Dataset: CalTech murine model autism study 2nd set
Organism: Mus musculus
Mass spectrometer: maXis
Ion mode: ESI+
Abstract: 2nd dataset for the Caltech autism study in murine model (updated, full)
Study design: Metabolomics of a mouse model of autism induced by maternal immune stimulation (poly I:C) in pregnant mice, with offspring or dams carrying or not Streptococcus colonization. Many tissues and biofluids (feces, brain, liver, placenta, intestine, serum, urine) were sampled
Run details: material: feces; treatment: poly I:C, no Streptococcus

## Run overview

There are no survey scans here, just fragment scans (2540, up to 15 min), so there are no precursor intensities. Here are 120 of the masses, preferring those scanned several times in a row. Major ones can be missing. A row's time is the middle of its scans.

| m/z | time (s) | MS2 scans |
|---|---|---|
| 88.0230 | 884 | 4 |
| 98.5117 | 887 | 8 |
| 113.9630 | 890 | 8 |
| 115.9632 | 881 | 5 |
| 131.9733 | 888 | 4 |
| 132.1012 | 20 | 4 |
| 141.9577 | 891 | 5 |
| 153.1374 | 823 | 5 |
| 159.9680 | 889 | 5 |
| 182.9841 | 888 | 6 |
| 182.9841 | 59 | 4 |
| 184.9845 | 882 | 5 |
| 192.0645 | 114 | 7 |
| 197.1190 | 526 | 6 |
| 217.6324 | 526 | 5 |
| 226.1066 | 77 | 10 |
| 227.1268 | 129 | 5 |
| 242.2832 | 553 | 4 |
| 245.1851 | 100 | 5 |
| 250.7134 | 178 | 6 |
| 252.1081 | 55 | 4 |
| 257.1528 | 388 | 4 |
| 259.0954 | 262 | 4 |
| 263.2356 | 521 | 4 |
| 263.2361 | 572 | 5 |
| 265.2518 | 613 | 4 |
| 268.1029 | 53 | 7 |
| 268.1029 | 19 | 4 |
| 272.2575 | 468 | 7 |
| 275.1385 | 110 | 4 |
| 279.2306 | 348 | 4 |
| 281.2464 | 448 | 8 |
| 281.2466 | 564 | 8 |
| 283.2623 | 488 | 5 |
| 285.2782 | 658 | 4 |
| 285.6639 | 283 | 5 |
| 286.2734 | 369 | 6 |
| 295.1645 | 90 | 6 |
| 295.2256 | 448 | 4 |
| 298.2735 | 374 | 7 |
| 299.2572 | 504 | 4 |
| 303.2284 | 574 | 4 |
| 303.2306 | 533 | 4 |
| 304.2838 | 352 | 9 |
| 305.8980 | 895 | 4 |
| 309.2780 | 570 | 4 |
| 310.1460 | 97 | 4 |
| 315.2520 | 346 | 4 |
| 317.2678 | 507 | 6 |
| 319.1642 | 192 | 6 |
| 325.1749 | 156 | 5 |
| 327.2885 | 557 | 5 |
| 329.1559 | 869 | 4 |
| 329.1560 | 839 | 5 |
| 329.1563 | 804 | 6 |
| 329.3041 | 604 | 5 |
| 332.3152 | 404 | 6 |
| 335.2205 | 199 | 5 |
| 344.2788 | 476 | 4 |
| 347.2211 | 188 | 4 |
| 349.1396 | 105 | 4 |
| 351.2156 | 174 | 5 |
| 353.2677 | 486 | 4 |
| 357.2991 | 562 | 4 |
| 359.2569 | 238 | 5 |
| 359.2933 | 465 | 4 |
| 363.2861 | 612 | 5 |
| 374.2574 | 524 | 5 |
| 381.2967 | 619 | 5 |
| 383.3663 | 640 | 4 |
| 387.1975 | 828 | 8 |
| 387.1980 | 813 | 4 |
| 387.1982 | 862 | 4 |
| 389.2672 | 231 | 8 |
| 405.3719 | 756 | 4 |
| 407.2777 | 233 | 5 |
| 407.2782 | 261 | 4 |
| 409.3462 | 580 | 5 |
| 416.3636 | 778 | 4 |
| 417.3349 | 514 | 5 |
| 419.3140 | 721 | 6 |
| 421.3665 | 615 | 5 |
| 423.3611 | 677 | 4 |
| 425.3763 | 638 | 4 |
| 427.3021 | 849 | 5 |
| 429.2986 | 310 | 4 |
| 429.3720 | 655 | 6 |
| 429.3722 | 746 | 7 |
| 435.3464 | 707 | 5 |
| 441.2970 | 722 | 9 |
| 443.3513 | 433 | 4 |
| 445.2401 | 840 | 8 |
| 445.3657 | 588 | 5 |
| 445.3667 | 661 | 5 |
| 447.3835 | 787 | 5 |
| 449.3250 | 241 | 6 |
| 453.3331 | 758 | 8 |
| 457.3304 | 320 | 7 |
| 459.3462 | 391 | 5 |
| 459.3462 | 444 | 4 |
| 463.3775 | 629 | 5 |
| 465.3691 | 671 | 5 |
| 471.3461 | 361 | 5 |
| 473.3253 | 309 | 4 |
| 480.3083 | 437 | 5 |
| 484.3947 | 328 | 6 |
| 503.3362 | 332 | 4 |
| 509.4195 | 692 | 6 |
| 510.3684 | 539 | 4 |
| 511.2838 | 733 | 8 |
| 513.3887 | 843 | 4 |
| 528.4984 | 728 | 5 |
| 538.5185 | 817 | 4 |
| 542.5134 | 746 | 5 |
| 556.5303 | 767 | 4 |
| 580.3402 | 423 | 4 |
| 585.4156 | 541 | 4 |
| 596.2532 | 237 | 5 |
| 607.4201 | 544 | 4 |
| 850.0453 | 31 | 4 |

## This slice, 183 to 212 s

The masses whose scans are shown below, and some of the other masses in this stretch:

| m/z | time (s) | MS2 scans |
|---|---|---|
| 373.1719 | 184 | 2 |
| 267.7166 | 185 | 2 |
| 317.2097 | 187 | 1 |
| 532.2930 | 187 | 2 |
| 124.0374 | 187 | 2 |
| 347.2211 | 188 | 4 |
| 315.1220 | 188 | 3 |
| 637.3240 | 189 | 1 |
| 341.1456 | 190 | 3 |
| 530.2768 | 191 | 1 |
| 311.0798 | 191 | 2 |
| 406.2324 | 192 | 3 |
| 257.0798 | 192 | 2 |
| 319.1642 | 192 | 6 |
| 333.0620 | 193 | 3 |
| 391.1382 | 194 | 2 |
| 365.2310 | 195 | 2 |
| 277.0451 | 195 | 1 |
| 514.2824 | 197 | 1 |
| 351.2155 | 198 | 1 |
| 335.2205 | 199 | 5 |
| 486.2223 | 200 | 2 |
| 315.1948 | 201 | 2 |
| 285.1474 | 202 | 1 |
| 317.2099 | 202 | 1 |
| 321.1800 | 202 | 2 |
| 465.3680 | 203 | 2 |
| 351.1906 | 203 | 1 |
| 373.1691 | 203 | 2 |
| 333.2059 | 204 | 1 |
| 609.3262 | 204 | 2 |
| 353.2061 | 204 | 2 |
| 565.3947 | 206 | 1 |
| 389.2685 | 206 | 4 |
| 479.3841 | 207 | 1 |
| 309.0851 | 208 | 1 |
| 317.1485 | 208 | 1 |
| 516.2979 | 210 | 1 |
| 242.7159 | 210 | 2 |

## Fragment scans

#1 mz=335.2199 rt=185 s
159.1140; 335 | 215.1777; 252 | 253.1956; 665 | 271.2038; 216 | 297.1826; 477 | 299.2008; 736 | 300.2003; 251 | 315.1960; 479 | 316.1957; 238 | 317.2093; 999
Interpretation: Ion C20H31O4+, likely [M+H]+ of C20H30O4; structure open.

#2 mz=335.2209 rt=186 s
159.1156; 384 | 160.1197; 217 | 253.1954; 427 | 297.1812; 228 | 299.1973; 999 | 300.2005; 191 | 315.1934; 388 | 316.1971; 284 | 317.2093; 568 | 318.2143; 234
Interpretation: The ion is C20H31O4+.

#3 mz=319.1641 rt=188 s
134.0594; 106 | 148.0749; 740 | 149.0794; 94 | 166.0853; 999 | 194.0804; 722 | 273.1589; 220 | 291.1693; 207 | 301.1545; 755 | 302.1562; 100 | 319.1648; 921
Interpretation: Ion C17H23N2O4+, likely [M+H]+ of C17H22N2O4; structure open. Estimated probability 0.96.

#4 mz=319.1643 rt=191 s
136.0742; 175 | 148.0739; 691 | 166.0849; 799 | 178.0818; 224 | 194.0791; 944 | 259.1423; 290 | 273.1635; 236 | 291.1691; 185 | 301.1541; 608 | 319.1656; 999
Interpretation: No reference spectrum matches. No confident formula. Precursor loses H2O to 301.1541, CO to 291.1691, C2H4O2 to 259.1423.

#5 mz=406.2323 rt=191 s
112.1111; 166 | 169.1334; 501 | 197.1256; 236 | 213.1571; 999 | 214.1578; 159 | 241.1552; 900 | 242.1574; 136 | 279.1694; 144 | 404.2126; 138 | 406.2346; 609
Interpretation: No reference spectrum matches. No confident formula. By mass alone: 169.1334 C9H17N2O+, 112.1111 C7H14N+.

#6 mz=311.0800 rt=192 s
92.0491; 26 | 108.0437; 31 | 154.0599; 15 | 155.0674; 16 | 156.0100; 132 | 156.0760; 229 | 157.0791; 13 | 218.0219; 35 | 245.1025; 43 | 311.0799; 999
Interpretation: Neutral formula C12H14N4O4S ([M+H]+); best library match Sulfadimethoxine, SMILES COc1cc(NS(=O)(=O)c2ccc(N)cc2)nc(OC)n1. The spectrum does not separate it from Sulfadoxine (COc1ncnc(NS(=O)(=O)c2ccc(N)cc2)c1OC). Belongs to Benzenoids > Benzene and substituted derivatives.

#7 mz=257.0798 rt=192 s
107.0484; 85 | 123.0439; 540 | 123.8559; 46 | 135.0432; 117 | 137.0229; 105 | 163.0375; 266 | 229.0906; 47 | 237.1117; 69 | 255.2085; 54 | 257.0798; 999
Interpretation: Tentatively Dihydrodaidzein, O=C1c2ccc(O)cc2OCC1c1ccc(O)cc1 or a related isomer (C15H12O4, [M+H]+). Estimated probability 0.58.
Structure candidates for C15H12O4 [M+H]+, most likely first: Dihydrodaidzein, O=C1c2ccc(O)cc2OCC1c1ccc(O)cc1: 35%; 6-hydroxy-3-(4-hydroxyphenyl)-2,3-dihydrochromen-4-one, O=C1c2cc(O)ccc2OCC1c1ccc(O)cc1: 9%; none of these: 56%

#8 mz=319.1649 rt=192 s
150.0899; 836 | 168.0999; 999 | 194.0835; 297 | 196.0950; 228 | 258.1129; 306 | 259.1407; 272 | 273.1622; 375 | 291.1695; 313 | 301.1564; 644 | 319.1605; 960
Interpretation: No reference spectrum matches. No confident formula. Precursor loses CO to 291.1695.

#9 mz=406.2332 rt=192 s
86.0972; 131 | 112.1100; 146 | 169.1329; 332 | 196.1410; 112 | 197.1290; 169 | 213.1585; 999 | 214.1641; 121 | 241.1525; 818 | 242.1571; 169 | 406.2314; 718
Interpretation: Tentative composition C21H32N3O5+. Estimated probability 0.71. Class: Carboxylic acids and derivatives.

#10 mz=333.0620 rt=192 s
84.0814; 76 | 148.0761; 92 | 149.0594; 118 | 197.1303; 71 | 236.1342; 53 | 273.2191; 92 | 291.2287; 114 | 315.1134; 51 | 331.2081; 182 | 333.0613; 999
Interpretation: Comes out with scan 6, and together they fit one molecule, C12H14N4O4S, as [M+H]+ there and [M+Na]+ here. That would make the ion C12H14N4NaO4S+.

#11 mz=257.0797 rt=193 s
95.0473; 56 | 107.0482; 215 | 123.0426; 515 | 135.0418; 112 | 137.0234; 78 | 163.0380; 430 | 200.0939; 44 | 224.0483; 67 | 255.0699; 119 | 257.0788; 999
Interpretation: Tentatively Dihydrodaidzein, O=C1c2ccc(O)cc2OCC1c1ccc(O)cc1 or a related isomer (C15H12O4, [M+H]+). This scan alone may not settle the call. Estimated probability 0.54.
Structure candidates for C15H12O4 [M+H]+, most likely first: Dihydrodaidzein, O=C1c2ccc(O)cc2OCC1c1ccc(O)cc1: 38%; Demethyl medicarpin, Oc1ccc2c(c1)OC1c3ccc(O)cc3OCC21: 7%; 6-hydroxy-3-(4-hydroxyphenyl)-2,3-dihydrochromen-4-one, O=C1c2cc(O)ccc2OCC1c1ccc(O)cc1: 5%; none of these: 50%

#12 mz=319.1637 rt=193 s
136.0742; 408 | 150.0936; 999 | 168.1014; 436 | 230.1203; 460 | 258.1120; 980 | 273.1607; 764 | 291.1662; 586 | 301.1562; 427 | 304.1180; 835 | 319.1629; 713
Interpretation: Tentative composition C17H23N2O4+. This scan alone may not settle the call. Much of the strong signal is not assigned to this ion.

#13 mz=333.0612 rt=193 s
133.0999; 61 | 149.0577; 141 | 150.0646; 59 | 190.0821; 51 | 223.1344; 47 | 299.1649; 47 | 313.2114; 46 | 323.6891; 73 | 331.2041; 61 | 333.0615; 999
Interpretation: Elutes with scan 6, and together they fit one molecule, C12H14N4O4S, as [M+H]+ there and [M+Na]+ here. The ion is then C12H14N4NaO4S+.

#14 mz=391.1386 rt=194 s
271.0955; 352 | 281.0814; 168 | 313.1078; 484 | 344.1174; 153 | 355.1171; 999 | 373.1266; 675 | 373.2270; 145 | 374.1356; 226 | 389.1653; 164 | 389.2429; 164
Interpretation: The ion is C20H23O8+. This scan alone may not settle the call. Estimated probability 0.90.

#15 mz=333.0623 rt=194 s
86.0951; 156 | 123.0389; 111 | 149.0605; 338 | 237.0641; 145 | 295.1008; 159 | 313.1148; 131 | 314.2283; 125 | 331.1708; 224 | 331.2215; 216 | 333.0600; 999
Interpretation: Elutes with scan 6, and together they fit one molecule, C12H14N4O4S, as [M+H]+ there and [M+Na]+ here. The ion is then C12H14N4NaO4S+.

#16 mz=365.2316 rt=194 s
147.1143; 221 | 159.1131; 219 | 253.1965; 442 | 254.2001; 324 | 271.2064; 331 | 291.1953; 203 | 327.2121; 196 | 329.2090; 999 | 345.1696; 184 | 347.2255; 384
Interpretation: Ion C21H33O5+, likely [M+H]+ of C21H32O5; structure open.

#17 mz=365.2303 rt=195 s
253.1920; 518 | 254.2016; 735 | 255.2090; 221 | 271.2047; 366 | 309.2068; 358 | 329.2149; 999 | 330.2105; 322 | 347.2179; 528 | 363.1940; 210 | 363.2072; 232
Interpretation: The ion is C21H33O5+. This scan alone may not settle the call. Much of the strong signal is not assigned to this ion.

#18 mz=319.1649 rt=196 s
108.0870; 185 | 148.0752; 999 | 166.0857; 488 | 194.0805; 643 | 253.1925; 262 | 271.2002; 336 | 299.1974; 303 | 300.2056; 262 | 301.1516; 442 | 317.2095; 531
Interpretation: Tentative composition C17H23N2O4+.

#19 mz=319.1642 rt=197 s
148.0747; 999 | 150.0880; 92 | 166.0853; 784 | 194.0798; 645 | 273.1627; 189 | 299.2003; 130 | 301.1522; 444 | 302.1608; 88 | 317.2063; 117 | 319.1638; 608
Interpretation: Ion C17H23N2O4+, likely [M+H]+ of C17H22N2O4; structure open. Estimated probability 0.92.

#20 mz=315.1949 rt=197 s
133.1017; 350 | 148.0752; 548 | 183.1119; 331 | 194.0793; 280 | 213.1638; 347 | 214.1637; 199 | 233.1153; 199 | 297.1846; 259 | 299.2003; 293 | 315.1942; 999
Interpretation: Peaks explained: 297.1846 C20H25O2+, 233.1153 C14H17O3+. Ion C20H27O3+, likely [M+H]+ of C20H26O3; structure open. Much of the strong signal is not assigned to this ion.

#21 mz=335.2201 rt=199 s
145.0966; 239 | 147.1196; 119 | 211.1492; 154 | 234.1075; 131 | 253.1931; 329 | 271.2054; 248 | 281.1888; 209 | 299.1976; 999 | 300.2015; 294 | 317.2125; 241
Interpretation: Ion C20H31O4+, likely [M+H]+ of C20H30O4; structure open.

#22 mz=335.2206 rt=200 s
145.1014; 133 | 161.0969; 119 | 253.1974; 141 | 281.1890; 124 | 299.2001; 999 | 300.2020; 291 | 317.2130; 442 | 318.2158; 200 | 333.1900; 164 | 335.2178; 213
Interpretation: Ion C20H31O4+, likely [M+H]+ of C20H30O4; structure open.

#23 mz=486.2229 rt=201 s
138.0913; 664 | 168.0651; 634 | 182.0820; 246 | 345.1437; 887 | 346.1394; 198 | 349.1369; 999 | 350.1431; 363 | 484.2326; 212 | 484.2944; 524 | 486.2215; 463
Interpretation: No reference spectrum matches. No confident formula. By mass alone: 168.0651 C8H10NO3+, 138.0913 C8H12NO+.

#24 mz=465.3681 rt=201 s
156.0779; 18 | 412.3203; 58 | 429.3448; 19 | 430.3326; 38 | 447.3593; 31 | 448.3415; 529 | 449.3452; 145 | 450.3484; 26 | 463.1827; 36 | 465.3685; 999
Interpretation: Ion C27H49N2O4+, likely [M+H]+ of C27H48N2O4; structure open. Estimated probability 0.74. Class: Steroids and steroid derivatives.
Structure candidates for C27H48N2O4 [M+H]+, most likely first: CC(CCC(=O)NCCCN)C1CCC2C3C(O)C(O)C4CC(O)CCC4(C)C3CCC12C (in silico): 15%; CC(CCC(=O)NCCCN)C1C(O)CC2C3C(O)CC4CC(O)CCC4(C)C3CCC21C (in silico): 4%; none of these: 81%

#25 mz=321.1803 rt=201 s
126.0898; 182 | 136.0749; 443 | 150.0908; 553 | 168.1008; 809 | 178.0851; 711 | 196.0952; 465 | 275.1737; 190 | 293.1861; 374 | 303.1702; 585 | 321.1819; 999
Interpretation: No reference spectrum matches. No confident formula. Precursor loses H2O to 303.1702, CH2O2 to 275.1737. By mass alone: 150.0908 C9H12NO+, 136.0749 C8H10NO+. Often a marker: 136.0749 (tyrosine immonium); isomers are possible.

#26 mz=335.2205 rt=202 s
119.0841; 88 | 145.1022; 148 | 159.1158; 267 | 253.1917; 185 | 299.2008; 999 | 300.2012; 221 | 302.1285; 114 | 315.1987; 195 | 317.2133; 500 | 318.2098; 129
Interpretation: Assigned product ions: 159.1158 C12H15+, 119.0841 C9H11+. The ion is C20H31O4+.

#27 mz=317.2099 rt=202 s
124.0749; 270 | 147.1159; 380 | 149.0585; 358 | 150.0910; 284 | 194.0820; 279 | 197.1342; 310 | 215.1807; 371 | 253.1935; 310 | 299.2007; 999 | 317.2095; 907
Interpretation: Peaks explained: 149.0585 C9H9O2+, 147.1159 C11H15+. Ion C20H29O3+, likely [M+H]+ of C20H28O3; structure open. Much of the strong signal is not assigned to this ion.

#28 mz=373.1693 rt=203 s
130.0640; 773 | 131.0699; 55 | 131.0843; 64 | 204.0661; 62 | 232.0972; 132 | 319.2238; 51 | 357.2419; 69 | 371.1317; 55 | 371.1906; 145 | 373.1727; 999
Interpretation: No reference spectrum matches. No confident formula. By mass alone: 131.0843 C10H11+, 130.0640 C9H8N+. Often a marker: 130.0640 (indole methylene); isomers are possible.

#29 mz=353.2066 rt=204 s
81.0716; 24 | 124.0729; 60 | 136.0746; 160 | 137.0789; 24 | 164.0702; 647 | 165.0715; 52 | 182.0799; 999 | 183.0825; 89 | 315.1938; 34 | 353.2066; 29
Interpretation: Tentative composition C18H29N2O5+. Estimated probability 0.71.

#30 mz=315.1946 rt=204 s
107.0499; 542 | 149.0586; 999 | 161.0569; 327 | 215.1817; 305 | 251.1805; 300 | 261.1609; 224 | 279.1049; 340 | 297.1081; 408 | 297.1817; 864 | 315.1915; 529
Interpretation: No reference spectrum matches. No confident formula.

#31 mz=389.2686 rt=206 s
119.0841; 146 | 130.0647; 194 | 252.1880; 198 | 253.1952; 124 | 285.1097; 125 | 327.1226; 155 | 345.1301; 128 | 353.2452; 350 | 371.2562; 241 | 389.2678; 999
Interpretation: Tentative composition C24H37O4+.

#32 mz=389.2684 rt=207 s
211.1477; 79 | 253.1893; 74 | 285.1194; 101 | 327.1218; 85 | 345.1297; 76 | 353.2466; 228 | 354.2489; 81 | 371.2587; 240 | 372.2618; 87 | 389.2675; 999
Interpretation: Ion C24H37O4+, likely [M+H]+ of C24H36O4; structure open.

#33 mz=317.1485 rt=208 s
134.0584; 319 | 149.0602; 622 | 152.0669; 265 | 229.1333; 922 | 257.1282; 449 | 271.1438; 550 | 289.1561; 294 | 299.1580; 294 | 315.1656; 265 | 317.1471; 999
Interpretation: Fragment formulas: 271.1438 C16H19N2O2+, 229.1333 C14H17N2O+. Ion C17H21N2O4+, likely [M+H]+ of C17H20N2O4; structure open.

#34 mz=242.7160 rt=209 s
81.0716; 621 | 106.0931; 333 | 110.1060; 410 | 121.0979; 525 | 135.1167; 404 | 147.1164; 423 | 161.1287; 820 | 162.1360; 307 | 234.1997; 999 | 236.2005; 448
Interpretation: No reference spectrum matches. No confident formula.

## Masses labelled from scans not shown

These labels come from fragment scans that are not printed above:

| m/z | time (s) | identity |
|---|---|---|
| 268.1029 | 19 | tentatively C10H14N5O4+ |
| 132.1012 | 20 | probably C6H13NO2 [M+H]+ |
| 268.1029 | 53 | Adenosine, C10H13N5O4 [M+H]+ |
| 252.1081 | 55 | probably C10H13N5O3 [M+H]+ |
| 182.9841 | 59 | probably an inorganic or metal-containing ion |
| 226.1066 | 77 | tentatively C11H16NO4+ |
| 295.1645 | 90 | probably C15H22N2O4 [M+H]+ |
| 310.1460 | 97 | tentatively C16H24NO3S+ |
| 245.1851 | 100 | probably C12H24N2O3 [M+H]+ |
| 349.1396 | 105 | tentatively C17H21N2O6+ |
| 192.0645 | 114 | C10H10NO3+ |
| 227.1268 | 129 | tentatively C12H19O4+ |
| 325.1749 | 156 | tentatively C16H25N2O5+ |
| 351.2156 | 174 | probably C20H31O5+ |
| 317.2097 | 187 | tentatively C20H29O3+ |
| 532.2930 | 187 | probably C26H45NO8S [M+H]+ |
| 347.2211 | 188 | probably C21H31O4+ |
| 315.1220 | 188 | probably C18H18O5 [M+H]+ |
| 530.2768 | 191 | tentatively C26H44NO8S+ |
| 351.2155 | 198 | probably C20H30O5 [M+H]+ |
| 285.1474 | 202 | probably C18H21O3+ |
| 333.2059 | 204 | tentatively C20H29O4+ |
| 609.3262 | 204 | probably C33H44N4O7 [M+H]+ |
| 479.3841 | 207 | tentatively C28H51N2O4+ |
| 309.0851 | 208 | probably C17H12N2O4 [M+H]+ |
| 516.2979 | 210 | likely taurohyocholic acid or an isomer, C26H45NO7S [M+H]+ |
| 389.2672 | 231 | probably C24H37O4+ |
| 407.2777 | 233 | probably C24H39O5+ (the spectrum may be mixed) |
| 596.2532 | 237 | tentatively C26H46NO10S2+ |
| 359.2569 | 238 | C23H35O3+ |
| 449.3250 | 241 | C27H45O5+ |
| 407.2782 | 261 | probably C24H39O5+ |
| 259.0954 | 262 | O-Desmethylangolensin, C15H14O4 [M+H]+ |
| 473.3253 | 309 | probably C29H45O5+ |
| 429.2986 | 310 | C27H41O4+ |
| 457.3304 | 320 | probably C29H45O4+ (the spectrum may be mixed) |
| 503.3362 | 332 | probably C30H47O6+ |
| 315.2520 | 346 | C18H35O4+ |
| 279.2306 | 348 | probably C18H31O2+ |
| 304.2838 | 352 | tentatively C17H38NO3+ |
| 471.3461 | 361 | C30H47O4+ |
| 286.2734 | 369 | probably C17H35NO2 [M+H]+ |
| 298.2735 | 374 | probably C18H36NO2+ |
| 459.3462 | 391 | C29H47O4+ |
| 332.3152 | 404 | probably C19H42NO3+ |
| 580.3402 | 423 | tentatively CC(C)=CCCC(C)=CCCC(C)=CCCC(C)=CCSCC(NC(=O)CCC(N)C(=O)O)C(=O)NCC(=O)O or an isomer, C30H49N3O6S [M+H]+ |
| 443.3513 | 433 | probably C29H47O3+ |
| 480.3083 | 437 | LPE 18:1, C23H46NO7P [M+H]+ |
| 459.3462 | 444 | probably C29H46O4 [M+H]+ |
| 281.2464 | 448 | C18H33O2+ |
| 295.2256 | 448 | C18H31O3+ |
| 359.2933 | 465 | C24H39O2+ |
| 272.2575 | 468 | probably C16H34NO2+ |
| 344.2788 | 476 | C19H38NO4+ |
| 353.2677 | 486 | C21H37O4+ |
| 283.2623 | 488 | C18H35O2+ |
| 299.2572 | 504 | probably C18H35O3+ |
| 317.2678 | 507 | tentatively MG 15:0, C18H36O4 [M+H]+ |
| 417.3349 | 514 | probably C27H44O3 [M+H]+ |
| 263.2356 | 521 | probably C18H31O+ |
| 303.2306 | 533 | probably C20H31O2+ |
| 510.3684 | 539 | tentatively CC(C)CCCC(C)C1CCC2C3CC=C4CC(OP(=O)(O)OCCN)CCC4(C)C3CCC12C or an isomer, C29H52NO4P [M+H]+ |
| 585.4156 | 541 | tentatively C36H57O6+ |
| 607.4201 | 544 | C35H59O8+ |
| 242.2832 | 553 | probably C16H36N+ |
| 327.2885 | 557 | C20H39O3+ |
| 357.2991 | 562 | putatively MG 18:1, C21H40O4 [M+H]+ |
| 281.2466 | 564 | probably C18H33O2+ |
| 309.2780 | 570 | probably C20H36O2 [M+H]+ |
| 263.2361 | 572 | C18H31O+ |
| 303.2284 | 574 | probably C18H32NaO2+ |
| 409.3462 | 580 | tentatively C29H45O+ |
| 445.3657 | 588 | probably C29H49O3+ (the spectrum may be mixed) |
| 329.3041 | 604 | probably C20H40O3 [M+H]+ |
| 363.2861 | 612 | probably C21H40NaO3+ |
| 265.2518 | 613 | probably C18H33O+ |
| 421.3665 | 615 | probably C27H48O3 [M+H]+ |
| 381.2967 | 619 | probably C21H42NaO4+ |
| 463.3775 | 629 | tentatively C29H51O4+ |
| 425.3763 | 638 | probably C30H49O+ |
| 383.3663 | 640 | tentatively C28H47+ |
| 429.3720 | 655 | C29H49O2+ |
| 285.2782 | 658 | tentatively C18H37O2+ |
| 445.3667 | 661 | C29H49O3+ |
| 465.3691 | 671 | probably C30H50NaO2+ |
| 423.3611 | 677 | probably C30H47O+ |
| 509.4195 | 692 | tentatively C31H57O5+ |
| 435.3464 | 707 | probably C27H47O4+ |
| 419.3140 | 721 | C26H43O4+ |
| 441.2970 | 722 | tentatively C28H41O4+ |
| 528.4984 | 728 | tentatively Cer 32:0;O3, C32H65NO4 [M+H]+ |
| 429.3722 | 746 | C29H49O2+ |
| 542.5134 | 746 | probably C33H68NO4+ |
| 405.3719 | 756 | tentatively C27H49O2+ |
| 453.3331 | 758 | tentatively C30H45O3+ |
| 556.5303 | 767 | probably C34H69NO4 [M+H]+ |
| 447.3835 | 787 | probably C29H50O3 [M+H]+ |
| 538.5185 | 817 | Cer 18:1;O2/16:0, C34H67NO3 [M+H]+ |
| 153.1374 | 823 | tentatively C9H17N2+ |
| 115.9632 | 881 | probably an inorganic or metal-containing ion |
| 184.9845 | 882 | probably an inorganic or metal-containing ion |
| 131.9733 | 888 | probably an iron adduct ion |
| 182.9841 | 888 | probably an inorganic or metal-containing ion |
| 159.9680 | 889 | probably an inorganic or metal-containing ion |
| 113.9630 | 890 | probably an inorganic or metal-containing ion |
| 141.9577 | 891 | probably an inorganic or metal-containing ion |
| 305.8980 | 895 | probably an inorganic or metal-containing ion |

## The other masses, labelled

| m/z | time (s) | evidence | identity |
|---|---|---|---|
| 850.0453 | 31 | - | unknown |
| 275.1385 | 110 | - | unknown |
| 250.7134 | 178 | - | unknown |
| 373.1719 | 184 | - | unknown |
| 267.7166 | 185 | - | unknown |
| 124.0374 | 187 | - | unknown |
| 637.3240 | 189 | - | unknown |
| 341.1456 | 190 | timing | probably [M+Na]+ of the molecule that gives 319.1642 (C17H22N2O4) |
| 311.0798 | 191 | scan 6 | putatively Sulfadimethoxine or an isomer, C12H14N4O4S [M+H]+, often an added standard |
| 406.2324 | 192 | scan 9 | tentatively C21H32N3O5+ |
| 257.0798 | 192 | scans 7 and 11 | tentatively Dihydrodaidzein or an isomer, C15H12O4 [M+H]+ |
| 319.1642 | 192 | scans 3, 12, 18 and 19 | probably C17H22N2O4 [M+H]+ |
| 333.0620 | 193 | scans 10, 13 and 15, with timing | probably [M+Na]+ of the molecule that gives 311.0798 (putatively Sulfadimethoxine or an isomer), often an added standard |
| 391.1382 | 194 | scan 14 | probably C20H23O8+ |
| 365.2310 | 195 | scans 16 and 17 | probably C21H32O5 [M+H]+ |
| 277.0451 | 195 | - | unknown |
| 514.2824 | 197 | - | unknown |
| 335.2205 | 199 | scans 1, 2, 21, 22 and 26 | probably C20H30O4 [M+H]+ |
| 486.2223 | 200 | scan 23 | unknown |
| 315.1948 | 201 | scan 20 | probably C20H26O3 [M+H]+ (the spectrum may be mixed) |
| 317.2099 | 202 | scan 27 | probably C20H28O3 [M+H]+ (the spectrum may be mixed) |
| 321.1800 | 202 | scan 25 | unknown |
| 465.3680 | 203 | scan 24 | probably C27H48N2O4 [M+H]+ |
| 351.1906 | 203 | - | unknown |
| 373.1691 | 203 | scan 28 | unknown |
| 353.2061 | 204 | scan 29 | tentatively C18H29N2O5+ |
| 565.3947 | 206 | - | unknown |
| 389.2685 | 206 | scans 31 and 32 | probably C24H36O4 [M+H]+ |
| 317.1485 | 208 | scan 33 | probably C17H20N2O4 [M+H]+ |
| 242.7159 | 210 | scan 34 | unknown |
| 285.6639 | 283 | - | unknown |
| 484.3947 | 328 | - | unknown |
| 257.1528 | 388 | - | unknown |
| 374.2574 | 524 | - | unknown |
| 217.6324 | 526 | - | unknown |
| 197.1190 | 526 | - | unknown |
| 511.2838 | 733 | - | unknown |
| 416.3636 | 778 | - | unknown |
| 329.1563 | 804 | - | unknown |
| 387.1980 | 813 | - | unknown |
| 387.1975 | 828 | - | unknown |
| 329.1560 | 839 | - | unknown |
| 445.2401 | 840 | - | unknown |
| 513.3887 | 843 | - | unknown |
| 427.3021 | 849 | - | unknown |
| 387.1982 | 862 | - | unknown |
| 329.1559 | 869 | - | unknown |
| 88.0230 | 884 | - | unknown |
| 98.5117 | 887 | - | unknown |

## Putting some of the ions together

- At 191 s, 2 masses probably come from one molecule, putatively Sulfadimethoxine or an isomer (C12H14N4O4S), often an added standard: 311.0798 [M+H]+ and 333.0620 [M+Na]+.
- At 192 s, 2 masses probably come from one molecule, C17H22N2O4: 319.1642 [M+H]+ and 341.1456 [M+Na]+.